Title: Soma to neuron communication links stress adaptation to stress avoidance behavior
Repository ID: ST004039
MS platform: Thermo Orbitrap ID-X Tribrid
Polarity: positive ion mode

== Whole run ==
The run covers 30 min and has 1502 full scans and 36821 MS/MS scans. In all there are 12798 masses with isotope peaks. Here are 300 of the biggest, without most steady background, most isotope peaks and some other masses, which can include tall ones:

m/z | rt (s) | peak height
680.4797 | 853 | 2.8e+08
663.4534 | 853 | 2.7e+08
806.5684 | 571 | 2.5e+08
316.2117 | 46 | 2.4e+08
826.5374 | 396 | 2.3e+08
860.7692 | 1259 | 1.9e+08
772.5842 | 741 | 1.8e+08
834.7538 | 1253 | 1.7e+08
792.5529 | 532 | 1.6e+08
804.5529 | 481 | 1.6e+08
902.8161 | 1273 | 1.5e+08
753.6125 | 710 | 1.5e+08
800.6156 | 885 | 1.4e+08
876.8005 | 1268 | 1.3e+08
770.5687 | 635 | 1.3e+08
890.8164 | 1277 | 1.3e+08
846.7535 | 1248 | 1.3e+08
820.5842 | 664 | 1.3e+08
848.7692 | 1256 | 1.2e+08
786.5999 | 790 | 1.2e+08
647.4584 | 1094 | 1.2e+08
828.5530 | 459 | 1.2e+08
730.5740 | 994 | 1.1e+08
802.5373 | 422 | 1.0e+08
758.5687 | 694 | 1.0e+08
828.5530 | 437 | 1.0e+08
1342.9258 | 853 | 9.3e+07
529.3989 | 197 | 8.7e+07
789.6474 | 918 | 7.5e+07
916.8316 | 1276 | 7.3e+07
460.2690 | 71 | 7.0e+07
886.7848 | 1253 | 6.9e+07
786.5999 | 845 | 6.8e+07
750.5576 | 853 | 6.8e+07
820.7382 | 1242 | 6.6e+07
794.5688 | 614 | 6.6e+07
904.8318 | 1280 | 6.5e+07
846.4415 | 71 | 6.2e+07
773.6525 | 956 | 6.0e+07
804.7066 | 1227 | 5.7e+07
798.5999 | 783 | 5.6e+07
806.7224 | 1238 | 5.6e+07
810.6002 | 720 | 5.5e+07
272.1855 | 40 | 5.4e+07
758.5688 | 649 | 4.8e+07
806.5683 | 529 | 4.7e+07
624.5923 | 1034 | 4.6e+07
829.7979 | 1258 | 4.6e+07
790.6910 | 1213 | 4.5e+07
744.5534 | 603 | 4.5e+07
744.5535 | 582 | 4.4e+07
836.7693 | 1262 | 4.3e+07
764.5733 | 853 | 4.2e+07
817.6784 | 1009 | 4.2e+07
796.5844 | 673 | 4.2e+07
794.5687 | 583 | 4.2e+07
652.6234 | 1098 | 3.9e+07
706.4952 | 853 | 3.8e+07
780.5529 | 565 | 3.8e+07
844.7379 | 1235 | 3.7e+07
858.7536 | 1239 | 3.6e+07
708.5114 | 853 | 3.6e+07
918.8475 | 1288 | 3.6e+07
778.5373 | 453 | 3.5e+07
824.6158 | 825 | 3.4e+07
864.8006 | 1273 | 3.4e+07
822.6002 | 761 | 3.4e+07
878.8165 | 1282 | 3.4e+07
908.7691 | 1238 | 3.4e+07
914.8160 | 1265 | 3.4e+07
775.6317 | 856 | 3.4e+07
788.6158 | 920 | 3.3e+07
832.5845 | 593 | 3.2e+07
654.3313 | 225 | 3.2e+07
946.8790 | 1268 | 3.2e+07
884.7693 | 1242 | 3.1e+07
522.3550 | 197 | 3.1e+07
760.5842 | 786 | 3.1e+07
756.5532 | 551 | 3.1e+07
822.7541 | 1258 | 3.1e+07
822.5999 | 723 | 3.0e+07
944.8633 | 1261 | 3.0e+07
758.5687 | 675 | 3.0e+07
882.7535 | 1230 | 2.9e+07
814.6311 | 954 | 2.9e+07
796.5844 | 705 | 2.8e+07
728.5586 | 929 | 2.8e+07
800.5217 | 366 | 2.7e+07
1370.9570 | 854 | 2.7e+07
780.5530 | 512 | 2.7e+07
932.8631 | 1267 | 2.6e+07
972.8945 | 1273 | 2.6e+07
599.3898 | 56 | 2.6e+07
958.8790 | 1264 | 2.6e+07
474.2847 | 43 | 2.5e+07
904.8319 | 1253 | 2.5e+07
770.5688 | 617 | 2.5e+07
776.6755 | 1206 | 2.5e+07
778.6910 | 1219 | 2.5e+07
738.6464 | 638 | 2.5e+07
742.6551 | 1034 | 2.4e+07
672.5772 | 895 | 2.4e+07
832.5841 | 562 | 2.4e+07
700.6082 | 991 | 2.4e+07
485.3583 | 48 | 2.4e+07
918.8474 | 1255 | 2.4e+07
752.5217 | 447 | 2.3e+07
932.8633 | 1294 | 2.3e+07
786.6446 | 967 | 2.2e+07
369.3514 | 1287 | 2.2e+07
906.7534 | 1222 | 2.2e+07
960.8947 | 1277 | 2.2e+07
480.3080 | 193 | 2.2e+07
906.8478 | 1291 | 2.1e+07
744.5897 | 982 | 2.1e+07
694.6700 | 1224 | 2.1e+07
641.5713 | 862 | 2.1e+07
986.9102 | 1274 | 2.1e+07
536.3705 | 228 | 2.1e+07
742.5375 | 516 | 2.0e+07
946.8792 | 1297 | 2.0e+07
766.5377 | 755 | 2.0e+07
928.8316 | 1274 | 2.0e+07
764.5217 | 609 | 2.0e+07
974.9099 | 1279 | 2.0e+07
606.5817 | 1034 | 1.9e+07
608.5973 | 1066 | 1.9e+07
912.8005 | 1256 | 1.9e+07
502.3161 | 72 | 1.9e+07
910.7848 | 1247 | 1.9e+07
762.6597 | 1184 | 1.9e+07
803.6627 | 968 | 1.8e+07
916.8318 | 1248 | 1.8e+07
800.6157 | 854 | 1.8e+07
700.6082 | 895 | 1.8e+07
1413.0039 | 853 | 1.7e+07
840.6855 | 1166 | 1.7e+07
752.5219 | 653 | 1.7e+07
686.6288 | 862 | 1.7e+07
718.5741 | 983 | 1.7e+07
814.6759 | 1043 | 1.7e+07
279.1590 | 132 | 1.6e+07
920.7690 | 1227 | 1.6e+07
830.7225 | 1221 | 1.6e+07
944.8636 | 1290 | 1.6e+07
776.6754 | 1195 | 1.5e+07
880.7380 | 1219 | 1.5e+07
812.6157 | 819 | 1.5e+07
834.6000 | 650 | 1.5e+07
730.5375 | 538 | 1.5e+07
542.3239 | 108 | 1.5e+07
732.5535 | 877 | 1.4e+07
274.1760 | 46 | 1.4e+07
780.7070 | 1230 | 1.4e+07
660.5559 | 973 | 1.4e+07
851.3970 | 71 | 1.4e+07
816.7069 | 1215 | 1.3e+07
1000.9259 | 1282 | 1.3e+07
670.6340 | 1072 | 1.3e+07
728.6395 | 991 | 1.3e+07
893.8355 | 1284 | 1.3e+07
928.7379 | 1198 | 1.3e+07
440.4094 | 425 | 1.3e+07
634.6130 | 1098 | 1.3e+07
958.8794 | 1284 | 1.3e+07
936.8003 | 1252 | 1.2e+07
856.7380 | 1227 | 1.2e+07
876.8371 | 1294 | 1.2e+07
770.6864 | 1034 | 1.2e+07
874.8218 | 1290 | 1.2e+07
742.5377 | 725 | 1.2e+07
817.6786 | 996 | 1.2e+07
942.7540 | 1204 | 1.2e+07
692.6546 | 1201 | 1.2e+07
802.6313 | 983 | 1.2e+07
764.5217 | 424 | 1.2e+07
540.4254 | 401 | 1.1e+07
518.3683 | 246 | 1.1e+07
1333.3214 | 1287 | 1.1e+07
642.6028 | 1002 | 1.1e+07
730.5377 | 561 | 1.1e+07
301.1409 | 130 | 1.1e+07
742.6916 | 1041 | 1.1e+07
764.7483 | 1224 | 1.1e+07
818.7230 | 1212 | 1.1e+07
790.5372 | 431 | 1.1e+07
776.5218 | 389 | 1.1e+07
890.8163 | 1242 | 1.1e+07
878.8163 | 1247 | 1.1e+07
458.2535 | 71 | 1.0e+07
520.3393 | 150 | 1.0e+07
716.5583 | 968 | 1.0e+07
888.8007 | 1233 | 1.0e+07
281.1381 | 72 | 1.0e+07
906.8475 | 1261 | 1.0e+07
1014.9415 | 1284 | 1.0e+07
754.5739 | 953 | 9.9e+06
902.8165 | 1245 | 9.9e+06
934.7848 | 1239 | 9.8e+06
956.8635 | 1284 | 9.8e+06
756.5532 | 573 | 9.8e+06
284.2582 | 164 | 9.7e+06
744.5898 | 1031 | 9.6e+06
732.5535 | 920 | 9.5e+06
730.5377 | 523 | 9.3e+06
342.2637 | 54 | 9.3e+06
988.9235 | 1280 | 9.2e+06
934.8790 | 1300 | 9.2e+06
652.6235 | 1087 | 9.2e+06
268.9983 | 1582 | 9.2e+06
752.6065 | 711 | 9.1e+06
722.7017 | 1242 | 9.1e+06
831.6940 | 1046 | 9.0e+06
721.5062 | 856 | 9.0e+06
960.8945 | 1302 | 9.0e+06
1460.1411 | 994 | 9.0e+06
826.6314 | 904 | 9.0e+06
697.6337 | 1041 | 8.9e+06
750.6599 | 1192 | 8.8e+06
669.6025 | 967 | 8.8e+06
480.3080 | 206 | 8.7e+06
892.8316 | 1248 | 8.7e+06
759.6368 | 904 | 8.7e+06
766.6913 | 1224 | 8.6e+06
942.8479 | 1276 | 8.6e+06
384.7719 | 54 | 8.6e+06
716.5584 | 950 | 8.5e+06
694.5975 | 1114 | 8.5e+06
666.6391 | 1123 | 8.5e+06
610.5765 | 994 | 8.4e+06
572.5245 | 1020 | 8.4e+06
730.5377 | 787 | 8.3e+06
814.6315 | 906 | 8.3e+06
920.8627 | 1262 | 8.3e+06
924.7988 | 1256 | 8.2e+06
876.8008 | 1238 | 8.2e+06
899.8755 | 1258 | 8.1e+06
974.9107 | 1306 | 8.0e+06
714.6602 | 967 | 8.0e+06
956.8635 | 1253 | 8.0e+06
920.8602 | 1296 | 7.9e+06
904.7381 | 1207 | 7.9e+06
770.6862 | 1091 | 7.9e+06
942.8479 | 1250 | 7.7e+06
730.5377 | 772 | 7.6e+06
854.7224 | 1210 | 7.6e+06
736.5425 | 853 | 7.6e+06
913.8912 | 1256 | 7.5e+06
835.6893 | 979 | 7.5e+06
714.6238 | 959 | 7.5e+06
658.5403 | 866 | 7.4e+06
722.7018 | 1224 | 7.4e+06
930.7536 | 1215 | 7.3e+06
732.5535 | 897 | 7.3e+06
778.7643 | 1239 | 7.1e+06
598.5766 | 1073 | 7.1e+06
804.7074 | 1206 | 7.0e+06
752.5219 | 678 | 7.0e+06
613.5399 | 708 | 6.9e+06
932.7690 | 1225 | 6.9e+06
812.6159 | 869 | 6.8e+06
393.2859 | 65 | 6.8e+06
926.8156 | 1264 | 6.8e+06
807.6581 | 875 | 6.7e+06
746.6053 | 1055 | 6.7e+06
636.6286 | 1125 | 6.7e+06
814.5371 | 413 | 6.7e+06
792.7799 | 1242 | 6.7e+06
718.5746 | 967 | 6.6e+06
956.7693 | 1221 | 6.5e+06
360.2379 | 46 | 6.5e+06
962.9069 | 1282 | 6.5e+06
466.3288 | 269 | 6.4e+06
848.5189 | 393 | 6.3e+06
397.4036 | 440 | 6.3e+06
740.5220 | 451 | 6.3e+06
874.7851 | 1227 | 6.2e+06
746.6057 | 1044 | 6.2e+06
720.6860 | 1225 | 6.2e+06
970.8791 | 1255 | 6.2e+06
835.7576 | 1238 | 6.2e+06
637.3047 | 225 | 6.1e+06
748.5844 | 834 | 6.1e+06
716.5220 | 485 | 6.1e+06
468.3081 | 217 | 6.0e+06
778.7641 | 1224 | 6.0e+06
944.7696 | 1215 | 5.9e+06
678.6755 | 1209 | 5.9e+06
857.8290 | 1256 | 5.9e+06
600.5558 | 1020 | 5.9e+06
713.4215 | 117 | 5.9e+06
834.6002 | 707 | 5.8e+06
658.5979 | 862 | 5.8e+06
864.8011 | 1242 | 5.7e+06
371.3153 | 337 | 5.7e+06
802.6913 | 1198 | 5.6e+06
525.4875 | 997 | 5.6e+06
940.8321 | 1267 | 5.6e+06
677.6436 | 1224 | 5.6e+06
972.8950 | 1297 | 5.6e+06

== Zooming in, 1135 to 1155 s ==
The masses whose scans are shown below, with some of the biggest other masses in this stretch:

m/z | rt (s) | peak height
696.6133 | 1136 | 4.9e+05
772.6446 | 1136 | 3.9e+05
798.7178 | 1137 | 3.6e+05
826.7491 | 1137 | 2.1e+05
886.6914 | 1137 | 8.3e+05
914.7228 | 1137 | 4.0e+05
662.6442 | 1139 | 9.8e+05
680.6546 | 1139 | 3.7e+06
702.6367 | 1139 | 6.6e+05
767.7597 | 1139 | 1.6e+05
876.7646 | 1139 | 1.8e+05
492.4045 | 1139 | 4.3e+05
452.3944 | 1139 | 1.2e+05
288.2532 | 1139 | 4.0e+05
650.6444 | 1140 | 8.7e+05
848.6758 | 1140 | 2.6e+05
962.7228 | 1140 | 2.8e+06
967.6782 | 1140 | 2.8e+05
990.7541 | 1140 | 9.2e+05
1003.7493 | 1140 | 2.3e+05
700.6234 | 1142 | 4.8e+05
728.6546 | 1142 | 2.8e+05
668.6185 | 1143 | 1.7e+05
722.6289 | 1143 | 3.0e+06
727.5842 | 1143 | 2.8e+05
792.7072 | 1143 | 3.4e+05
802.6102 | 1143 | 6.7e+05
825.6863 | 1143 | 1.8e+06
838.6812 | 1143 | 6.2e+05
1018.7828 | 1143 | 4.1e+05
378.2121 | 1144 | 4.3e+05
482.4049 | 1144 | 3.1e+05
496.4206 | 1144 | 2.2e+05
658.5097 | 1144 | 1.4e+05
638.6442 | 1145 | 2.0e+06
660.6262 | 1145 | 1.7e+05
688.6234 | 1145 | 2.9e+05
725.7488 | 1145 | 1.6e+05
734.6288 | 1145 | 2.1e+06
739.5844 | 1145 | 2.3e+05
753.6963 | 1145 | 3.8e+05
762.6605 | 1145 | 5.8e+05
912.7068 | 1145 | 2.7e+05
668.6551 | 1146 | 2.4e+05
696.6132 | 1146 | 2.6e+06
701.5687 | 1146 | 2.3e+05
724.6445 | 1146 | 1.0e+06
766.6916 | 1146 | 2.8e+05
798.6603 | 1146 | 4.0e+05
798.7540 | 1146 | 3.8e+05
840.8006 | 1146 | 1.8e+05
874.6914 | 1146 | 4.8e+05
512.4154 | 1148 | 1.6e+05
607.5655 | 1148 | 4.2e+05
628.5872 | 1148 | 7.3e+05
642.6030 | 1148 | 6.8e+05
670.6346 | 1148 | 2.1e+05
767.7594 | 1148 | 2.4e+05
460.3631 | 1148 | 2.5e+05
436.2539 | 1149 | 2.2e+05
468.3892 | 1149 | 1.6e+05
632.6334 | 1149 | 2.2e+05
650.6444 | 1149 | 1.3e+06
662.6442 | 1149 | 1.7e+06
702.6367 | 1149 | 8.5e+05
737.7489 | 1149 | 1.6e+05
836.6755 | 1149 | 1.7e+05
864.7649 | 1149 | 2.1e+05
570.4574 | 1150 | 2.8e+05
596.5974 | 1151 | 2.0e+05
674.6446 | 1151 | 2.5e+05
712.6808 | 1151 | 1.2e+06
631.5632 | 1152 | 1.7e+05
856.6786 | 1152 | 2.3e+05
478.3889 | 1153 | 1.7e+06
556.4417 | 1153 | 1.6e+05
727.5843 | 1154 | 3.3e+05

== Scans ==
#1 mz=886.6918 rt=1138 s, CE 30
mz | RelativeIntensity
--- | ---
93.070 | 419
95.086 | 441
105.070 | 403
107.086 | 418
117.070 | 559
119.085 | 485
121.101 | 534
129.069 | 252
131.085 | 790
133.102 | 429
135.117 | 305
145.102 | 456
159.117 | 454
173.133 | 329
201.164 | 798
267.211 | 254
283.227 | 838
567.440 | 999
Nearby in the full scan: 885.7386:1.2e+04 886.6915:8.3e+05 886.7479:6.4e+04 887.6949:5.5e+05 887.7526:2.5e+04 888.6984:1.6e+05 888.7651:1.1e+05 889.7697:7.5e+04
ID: Ion formula probably C57H92NO6+.
Peak assignments:
m/z 93.070 C7H9+
m/z 95.086 C7H11+
m/z 105.070 C8H9+
m/z 107.086 C8H11+
m/z 117.070 C9H9+
m/z 119.085 C9H11+
m/z 121.101 C9H13+
m/z 129.069 C10H9+
m/z 131.085 C10H11+
m/z 133.102 C10H13+
m/z 135.117 C10H15+
m/z 145.102 C11H13+
m/z 159.117 C12H15+
m/z 201.164 C15H21+
m/z 267.211 C20H27+
m/z 283.227 C17H31O3+
m/z 567.440 C37H59O4+

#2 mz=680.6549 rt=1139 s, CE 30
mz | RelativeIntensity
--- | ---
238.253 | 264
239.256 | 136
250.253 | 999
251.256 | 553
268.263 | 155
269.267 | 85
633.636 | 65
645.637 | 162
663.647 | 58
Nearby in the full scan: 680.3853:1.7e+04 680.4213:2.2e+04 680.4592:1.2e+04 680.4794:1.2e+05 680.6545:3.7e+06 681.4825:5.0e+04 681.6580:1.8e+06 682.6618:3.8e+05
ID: Likely formula C43H85NO4 ([M+H]+, ion C43H86NO4+). Estimated probability 0.97. Likely class: Sphingolipids.
Peak assignments:
m/z 238.253 C16H32N+
m/z 250.253 C17H32N+
m/z 268.263 C17H34NO+

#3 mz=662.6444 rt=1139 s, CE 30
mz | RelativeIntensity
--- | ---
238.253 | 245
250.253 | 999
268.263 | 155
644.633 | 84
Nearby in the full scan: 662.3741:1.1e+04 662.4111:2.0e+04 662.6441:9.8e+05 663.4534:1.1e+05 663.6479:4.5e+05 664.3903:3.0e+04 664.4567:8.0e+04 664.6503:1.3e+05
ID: Comes out with scan 2, and together they fit one molecule, C43H85NO4, as [M+H]+ there and [M+H-H2O]+ here. So this ion is probably C43H84NO3+.
Peak assignments:
m/z 238.253 C16H32N+
m/z 250.253 C17H32N+
m/z 268.263 C17H34NO+
m/z 644.633 C43H82NO2+ (loss of H2O)

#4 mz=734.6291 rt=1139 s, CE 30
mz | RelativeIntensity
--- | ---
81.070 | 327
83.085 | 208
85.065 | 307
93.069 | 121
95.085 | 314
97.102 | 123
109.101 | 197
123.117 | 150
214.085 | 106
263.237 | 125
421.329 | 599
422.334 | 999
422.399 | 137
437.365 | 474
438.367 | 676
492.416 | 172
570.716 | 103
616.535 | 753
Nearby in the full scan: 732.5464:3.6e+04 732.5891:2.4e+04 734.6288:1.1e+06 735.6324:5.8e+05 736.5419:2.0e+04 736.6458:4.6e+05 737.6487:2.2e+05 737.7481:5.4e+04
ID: Ion formula C45H84NO6+; adduct and structure open.

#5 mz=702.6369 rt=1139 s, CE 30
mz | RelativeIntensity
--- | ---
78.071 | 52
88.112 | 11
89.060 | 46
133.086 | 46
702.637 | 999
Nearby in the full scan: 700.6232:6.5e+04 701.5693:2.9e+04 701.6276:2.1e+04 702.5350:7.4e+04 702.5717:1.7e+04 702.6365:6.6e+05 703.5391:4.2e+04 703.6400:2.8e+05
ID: Comes out with scan 2, and the two masses fit one molecule, C43H85NO4, as [M+H]+ there and [M+Na]+ here. The ion is then C43H85NNaO4+.
Peak assignments:
m/z 88.112 C5H14N+
m/z 702.637 C43H85NNaO4+ (precursor)

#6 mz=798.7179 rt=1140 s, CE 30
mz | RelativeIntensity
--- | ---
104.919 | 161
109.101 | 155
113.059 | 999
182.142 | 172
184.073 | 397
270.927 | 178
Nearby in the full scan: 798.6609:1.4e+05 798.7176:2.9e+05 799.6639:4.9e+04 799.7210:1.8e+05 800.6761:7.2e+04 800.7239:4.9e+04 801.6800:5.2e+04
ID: By mass alone: 113.059 C6H9O2+, 109.101 C8H13+.

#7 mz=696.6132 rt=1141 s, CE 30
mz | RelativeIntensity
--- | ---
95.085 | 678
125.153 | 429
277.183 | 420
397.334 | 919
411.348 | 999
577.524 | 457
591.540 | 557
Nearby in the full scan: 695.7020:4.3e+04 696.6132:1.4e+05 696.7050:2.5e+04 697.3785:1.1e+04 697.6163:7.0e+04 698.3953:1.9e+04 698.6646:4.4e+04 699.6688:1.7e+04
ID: Ion formula probably C42H82NO6+.

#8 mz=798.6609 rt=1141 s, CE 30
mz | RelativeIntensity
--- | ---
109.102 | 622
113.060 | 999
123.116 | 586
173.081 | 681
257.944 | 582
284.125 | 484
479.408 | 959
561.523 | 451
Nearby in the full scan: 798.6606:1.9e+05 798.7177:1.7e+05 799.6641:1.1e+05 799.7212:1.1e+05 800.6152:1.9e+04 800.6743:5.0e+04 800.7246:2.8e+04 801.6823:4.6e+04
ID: Ion formula probably C50H88NO6+.
Peak assignments:
m/z 109.102 C8H13+
m/z 113.060 C6H9O2+
m/z 123.116 C9H15+
m/z 173.081 C8H13O4+
m/z 284.125 C14H20O6+•
m/z 479.408 C30H55O4+
m/z 561.523 C37H69O3+

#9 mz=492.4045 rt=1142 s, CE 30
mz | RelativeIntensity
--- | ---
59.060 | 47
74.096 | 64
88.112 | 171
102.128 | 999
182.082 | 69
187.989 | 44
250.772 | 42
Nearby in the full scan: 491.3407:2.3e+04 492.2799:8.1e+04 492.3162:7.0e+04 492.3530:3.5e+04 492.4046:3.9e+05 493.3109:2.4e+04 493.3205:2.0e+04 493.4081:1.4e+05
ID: Ion formula probably C30H54NO4+. Estimated probability 0.65.
Peak assignments:
m/z 74.096 C4H12N+
m/z 88.112 C5H14N+
m/z 102.128 C6H16N+
m/z 182.082 C9H12NO3+

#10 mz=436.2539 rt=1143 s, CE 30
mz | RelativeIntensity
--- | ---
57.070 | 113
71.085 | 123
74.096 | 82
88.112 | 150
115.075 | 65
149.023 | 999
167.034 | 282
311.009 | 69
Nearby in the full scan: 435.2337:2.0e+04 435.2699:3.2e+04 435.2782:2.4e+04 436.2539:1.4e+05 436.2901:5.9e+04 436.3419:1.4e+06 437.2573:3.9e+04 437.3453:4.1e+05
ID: By mass alone: 88.112 C5H14N+, 74.096 C4H12N+, 71.085 C5H11+, 57.070 C4H9+. The spectrum may be mixed.

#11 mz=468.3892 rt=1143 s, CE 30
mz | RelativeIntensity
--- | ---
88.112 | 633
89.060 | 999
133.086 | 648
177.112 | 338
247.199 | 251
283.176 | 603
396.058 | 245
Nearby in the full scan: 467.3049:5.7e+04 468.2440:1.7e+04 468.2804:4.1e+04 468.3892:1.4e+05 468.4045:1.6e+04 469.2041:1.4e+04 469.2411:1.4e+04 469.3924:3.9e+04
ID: Ion formula probably C24H54NO7+. Estimated probability 0.77.

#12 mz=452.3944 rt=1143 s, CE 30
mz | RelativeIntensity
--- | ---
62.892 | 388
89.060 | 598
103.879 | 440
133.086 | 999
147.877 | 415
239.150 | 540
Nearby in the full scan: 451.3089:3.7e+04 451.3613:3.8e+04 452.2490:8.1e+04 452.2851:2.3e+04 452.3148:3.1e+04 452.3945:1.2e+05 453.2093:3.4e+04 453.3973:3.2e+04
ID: Likely formula C24H50O6 ([M+NH4]+, ion C24H54NO6+). The spectrum may be mixed.

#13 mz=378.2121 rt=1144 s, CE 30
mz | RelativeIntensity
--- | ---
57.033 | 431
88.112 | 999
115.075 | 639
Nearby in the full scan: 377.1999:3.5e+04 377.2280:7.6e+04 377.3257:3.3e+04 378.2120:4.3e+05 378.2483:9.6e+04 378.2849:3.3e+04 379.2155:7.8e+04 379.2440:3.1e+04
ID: Ion formula probably C17H32NO8+. Estimated probability 0.85.
Peak assignments:
m/z 57.033 C3H5O+
m/z 88.112 C5H14N+
m/z 115.075 C6H11O2+

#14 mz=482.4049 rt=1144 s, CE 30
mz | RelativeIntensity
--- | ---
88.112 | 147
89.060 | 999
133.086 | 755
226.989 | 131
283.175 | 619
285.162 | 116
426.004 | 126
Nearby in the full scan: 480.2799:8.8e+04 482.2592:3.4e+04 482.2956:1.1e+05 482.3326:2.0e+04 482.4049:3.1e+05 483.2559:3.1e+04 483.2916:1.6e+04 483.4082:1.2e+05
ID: Likely formula C25H52O7 ([M+NH4]+, ion C25H56NO7+). Estimated probability 0.91. Likely class: Organooxygen compounds.
Peak assignments:
m/z 283.175 C12H27O7+
Chance of each structure for C25H52O7 [M+NH4]+:
0.28 CCCCCCCCCCCCCOCCOCCOCCOCCOCCOCCO
0.06 CCCCCCCCCCCC(C)OCCOCCOCCOCCOCCOCCO (in silico)
0.66 none of these

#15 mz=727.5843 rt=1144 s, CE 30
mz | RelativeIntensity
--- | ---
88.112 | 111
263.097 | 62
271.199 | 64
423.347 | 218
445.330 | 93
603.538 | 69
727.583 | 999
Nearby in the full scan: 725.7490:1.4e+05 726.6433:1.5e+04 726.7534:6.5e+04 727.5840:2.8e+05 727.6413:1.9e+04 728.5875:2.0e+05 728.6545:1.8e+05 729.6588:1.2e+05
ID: Ion formula probably C44H80NaO6+.
Peak assignments:
m/z 423.347 C26H47O4+
m/z 445.330 C28H45O4+
m/z 727.583 C44H80NaO6+ (precursor)

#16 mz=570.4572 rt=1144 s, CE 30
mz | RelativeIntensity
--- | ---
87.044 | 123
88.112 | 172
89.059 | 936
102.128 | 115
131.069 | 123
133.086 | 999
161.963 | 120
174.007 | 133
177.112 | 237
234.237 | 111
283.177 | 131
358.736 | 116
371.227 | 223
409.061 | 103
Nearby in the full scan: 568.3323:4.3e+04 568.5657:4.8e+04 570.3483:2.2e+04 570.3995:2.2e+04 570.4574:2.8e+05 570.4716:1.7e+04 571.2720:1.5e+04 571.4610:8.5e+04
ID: Likely formula C29H60O9 ([M+NH4]+, ion C29H64NO9+). Estimated probability 0.92.
Peak assignments:
m/z 87.044 C4H7O2+
m/z 89.059 C4H9O2+
m/z 133.086 C6H13O3+
m/z 177.112 C8H17O4+
m/z 283.177 C15H25NO4+•
m/z 371.227 C16H35O9+
Chance of each structure for C29H60O9 [M+NH4]+:
0.26 CCCCCCCCCCCC(C)OCCOCCOCCOCCOCCOCCOCCOCCO
0.14 CCCCCCCCCCCCCOCCOCCOCCOCCOCCOCCOCCOCCO
0.04 CCCCCCCCCCC(CC)OCCOCCOCCOCCOCCOCCOCCOCCO (in silico)
0.03 CCCCCCC(CCCCCC)OCCOCCOCCOCCOCCOCCOCCOCCO (in silico)
0.53 none of these

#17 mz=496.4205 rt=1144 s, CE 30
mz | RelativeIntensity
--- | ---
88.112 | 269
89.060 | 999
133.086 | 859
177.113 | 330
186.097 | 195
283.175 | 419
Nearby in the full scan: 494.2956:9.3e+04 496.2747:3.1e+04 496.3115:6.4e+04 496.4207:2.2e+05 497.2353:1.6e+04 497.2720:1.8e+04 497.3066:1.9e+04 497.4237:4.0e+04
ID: Ion formula C26H58NO7+; adduct and structure open. Estimated probability 0.92. Likely class: Organooxygen compounds.
Peak assignments:
m/z 283.175 C12H27O7+

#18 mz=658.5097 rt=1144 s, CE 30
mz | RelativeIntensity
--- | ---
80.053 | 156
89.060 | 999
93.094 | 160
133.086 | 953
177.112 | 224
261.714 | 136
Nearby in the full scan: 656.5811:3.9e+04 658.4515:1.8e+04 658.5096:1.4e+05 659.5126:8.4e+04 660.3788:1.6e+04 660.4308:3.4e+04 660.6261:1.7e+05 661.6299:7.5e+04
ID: Likely formula C33H68O11 ([M+NH4]+, ion C33H72NO11+). Estimated probability 0.76. Likely class: Organooxygen compounds.
Peak assignments:
m/z 89.060 C4H9O2+
m/z 133.086 C6H13O3+
m/z 177.112 C8H17O4+
Chance of each structure for C33H68O11 [M+NH4]+:
0.23 C13-Alcohol-10-ethoxylate, CCCCCCCCCCCCCOCCOCCOCCOCCOCCOCCOCCOCCOCCOCCO
0.20 CCCCCCCCCCCC(C)OCCOCCOCCOCCOCCOCCOCCOCCOCCOCCO
0.05 CC(C)CCCCCCCCCCOCCOCCOCCOCCOCCOCCOCCOCCOCCOCCO
0.52 none of these

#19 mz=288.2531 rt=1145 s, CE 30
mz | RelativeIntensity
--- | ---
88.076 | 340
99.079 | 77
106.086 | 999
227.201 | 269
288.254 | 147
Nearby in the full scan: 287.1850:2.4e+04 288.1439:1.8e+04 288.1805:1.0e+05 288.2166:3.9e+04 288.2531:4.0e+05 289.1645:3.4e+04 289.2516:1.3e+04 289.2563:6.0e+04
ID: [M+H]+ of C16H33NO3: Lauryl diethanolamide, CCCCCCCCCCCC(=O)N(CCO)CCO, or an isomer much like it. Estimated probability 0.99. Likely class: Fatty Acyls.
Peak assignments:
m/z 88.076 C4H10NO+
m/z 106.086 C4H12NO2+
m/z 227.201 C14H27O2+ (loss of C2H7NO)
m/z 288.254 C16H34NO3+ (precursor)
Chance of each structure for C16H33NO3 [M+H]+:
0.16 Lauryl diethanolamide, CCCCCCCCCCCC(=O)N(CCO)CCO
0.84 none of these

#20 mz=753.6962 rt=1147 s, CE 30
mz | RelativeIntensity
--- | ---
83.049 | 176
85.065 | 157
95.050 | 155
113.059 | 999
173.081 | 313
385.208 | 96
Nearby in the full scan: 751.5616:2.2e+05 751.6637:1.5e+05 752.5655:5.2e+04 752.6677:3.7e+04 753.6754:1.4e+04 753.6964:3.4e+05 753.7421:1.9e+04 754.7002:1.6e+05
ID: By mass alone: 113.059 C6H9O2+, 85.065 C5H9O+, 83.049 C5H7O+.

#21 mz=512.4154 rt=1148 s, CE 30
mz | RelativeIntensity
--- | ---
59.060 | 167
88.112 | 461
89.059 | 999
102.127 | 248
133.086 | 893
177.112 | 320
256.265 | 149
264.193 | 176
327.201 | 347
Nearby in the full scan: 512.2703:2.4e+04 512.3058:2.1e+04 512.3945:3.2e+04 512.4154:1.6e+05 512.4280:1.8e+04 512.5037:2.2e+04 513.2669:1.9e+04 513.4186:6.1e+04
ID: Ion formula C26H58NO8+; adduct and structure open. Estimated probability 0.99. Likely class: Organooxygen compounds.
Peak assignments:
m/z 89.059 C4H9O2+
m/z 133.086 C6H13O3+
m/z 177.112 C8H17O4+
m/z 327.201 C14H31O8+

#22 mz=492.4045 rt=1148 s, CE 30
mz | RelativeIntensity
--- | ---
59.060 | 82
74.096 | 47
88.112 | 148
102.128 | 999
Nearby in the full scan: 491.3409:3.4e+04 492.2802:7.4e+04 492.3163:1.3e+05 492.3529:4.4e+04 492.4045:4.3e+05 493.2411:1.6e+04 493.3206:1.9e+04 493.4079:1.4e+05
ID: Ion formula probably C30H54NO4+. Estimated probability 0.65.
Peak assignments:
m/z 74.096 C4H12N+
m/z 88.112 C5H14N+
m/z 102.128 C6H16N+

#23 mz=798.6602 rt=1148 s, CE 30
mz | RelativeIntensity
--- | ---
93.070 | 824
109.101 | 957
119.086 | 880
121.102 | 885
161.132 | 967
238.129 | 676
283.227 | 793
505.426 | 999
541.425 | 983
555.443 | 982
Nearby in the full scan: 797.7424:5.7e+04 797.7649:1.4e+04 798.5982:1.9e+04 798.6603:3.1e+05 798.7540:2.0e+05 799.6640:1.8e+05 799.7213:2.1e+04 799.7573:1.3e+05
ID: Ion formula C50H88NO6+; adduct and structure open. Estimated probability 1.00. Likely class: Glycerolipids.
Peak assignments:
m/z 93.070 C7H9+
m/z 109.101 C8H13+
m/z 119.086 C9H11+
m/z 121.102 C9H13+
m/z 161.132 C12H17+
m/z 283.227 C17H31O3+
m/z 505.426 C35H55NO+•
m/z 541.425 C35H57O4+

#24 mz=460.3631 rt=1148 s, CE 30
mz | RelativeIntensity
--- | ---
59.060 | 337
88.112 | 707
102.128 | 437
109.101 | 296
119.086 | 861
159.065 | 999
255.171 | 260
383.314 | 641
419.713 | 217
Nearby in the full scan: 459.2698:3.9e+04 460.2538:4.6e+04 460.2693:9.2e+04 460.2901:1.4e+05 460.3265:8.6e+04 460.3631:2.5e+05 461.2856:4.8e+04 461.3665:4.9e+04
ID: Ion formula C25H50NO6+; adduct and structure open. Estimated probability 0.96.
Peak assignments:
m/z 109.101 C8H13+
m/z 119.086 C9H11+
m/z 159.065 C7H11O4+
m/z 383.314 C23H43O4+ (loss of C2H7NO2)

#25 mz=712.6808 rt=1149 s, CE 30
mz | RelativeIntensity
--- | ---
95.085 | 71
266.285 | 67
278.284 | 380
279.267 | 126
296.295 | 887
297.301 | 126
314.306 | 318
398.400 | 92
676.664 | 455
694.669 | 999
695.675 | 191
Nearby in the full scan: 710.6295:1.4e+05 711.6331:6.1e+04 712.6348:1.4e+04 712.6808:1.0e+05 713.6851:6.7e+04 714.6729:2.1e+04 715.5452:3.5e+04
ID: Likely formula C44H89NO5 ([M+H]+, ion C44H90NO5+). Estimated probability 0.99. Likely class: Sphingolipids.
Peak assignments:
m/z 95.085 C7H11+
m/z 278.284 C19H36N+
m/z 279.267 C19H35O+
m/z 296.295 C19H38NO+
m/z 694.669 C44H88NO4+ (loss of H2O)

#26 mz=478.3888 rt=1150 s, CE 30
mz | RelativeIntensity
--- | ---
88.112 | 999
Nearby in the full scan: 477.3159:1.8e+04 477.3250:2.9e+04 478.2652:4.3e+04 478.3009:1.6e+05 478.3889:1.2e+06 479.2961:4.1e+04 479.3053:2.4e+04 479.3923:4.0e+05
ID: Ion formula C29H52NO4+; adduct and structure open. Estimated probability 0.93. Likely class: Steroids and steroid derivatives.
Peak assignments:
m/z 88.112 C5H14N+

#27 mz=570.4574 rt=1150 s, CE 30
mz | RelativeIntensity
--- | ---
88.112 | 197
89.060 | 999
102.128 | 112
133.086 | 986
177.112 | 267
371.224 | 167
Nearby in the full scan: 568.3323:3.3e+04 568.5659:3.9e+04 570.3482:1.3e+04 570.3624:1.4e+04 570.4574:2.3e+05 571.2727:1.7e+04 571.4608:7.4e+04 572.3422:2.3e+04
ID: Likely formula C29H60O9 ([M+NH4]+, ion C29H64NO9+). Estimated probability 0.94. Likely class: Organooxygen compounds.
Peak assignments:
m/z 89.060 C4H9O2+
m/z 133.086 C6H13O3+
m/z 177.112 C8H17O4+
Chance of each structure for C29H60O9 [M+NH4]+:
0.26 CCCCCCCCCCCC(C)OCCOCCOCCOCCOCCOCCOCCOCCO
0.14 CCCCCCCCCCCCCOCCOCCOCCOCCOCCOCCOCCOCCO
0.04 CCCCCCCCCCC(CC)OCCOCCOCCOCCOCCOCCOCCOCCO (in silico)
0.03 CCCCCCC(CCCCCC)OCCOCCOCCOCCOCCOCCOCCOCCO (in silico)
0.53 none of these

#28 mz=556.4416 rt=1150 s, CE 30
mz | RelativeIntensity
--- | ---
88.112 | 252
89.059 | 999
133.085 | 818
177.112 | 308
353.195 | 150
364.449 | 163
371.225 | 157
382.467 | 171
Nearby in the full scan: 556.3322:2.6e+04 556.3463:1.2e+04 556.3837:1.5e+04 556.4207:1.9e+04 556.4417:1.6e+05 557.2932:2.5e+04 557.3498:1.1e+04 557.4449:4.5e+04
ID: Ion formula C28H62NO9+; adduct and structure open. Estimated probability 1.00. Likely class: Organooxygen compounds.
Peak assignments:
m/z 89.059 C4H9O2+
m/z 133.085 C6H13O3+
m/z 177.112 C8H17O4+

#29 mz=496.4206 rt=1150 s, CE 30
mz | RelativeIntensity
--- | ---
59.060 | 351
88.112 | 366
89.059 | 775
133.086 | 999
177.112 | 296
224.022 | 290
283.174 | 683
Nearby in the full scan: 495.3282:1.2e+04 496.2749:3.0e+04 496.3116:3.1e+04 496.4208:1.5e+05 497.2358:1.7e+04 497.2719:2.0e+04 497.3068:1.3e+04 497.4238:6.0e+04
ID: Ion formula C26H58NO7+; adduct and structure open. Estimated probability 0.92.
Peak assignments:
m/z 283.174 C12H27O7+

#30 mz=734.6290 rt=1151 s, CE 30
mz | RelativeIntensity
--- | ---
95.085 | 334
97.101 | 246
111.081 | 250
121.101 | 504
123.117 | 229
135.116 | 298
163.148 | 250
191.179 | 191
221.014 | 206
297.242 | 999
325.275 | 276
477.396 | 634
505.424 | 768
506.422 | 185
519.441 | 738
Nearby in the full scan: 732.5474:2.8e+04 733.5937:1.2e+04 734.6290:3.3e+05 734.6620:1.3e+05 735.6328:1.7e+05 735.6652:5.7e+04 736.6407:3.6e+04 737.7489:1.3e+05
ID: [M+NH4]+ of TG 42:3, C45H80O6 (rule-based lipid annotation).
Peak assignments:
m/z 95.085 C7H11+
m/z 97.101 C7H13+
m/z 111.081 C7H11O+
m/z 121.101 C9H13+
m/z 123.117 C9H15+
m/z 135.116 C10H15+
m/z 163.148 C12H19+
m/z 191.179 C14H23+
m/z 297.242 C18H33O3+
m/z 505.424 C32H57O4+

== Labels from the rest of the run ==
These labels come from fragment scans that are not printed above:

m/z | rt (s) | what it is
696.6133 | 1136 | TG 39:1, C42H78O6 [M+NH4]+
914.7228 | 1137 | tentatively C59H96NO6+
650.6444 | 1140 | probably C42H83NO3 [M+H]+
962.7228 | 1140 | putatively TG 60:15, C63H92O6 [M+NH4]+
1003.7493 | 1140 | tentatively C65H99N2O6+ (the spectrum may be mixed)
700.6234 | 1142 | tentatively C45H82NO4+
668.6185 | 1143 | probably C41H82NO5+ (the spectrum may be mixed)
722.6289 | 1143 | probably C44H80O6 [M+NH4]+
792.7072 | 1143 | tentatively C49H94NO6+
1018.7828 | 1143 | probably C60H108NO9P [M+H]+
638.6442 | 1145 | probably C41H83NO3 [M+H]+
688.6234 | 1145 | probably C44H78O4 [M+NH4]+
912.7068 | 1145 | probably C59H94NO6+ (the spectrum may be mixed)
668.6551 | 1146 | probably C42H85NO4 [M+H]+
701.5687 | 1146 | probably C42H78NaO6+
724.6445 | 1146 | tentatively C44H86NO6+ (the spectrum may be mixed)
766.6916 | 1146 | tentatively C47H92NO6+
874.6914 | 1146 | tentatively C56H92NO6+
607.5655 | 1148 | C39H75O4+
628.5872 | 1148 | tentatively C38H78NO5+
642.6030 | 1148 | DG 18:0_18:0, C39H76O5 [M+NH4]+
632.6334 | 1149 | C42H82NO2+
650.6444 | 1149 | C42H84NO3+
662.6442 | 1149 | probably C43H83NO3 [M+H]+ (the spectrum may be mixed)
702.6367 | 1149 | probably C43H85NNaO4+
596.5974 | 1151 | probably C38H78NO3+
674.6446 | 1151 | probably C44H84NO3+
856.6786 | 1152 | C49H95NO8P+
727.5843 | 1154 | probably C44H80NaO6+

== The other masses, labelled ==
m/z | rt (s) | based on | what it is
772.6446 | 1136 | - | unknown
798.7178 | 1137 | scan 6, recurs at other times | unknown (perhaps background, or a peak's tail)
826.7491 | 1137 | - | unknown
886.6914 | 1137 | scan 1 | tentatively C57H92NO6+
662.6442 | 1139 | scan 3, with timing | probably [M+H-H2O]+ of the molecule that gives 680.6546 (C43H85NO4)
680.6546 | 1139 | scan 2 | probably C43H85NO4 [M+H]+
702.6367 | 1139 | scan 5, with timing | probably [M+Na]+ of the molecule that gives 680.6546 (C43H85NO4)
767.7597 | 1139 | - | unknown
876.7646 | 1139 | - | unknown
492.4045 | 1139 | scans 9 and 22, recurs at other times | tentatively C30H54NO4+ (perhaps background, or a peak's tail)
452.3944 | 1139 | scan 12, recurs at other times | probably C24H50O6 [M+NH4]+ (the spectrum may be mixed) (perhaps background, or a peak's tail)
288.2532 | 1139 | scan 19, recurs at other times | Lauryl diethanolamide or an isomer, C16H33NO3 [M+H]+, usually a lab contaminant (perhaps background, or a peak's tail)
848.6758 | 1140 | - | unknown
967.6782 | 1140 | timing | probably [M+Na]+ of the molecule that gives 962.7228 (putatively TG 60:15)
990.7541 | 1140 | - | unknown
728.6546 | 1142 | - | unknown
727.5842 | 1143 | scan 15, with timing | probably [M+Na]+ of the molecule that gives 722.6289 (C44H80O6)
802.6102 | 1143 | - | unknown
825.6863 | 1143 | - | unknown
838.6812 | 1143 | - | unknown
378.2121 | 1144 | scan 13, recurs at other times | tentatively C17H32NO8+ (perhaps background, or a peak's tail)
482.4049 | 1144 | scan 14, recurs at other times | probably C25H52O7 [M+NH4]+ (perhaps background, or a peak's tail)
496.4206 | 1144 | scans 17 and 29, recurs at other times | C26H58NO7+ (perhaps background, or a peak's tail)
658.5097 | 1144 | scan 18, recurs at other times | probably C33H68O11 [M+NH4]+ (perhaps background, or a peak's tail)
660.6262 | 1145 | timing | probably [M+Na]+ of the molecule that gives 638.6442 (C41H83NO3)
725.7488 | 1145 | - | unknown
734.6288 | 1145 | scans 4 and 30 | TG 42:3, C45H80O6 [M+NH4]+
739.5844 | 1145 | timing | probably [M+Na]+ of the molecule that gives 734.6288 (TG 42:3)
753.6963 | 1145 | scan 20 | unknown
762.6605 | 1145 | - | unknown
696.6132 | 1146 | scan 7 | tentatively C42H82NO6+
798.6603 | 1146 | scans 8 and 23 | tentatively C50H88NO6+
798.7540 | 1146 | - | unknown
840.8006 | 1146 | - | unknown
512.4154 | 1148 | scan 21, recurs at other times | C26H58NO8+ (perhaps background, or a peak's tail)
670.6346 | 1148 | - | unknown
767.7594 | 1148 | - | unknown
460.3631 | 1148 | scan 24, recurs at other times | C25H50NO6+ (perhaps background, or a peak's tail)
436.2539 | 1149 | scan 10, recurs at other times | unknown (perhaps background, or a peak's tail)
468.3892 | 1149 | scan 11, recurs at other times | tentatively C24H54NO7+ (perhaps background, or a peak's tail)
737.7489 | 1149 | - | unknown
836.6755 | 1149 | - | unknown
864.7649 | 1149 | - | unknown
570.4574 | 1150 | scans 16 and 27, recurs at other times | probably C29H60O9 [M+NH4]+ (perhaps background, or a peak's tail)
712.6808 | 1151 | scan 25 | probably C44H89NO5 [M+H]+
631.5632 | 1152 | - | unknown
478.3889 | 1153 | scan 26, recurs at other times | C29H52NO4+ (perhaps background, or a peak's tail)
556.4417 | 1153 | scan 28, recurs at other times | C28H62NO9+ (perhaps background, or a peak's tail)

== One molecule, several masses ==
- At 1139 s, 3 masses probably come from one molecule, C43H85NO4: 680.6546 [M+H]+, 702.6367 [M+Na]+ and 662.6442 [M+H-H2O]+.
- At 1140 s, 2 masses probably come from one molecule, putatively TG 60:15 (C63H92O6): 962.7228 [M+NH4]+ and 967.6782 [M+Na]+.
- At 1143 s, 2 masses probably come from one molecule, C44H80O6: 722.6289 [M+NH4]+ and 727.5842 [M+Na]+.
- At 1145 s, 2 masses probably come from one molecule, TG 42:3 (C45H80O6): 734.6288 [M+NH4]+ and 739.5844 [M+Na]+.
- At 1145 s, 2 masses probably come from one molecule, C41H83NO3: 638.6442 [M+H]+ and 660.6262 [M+Na]+.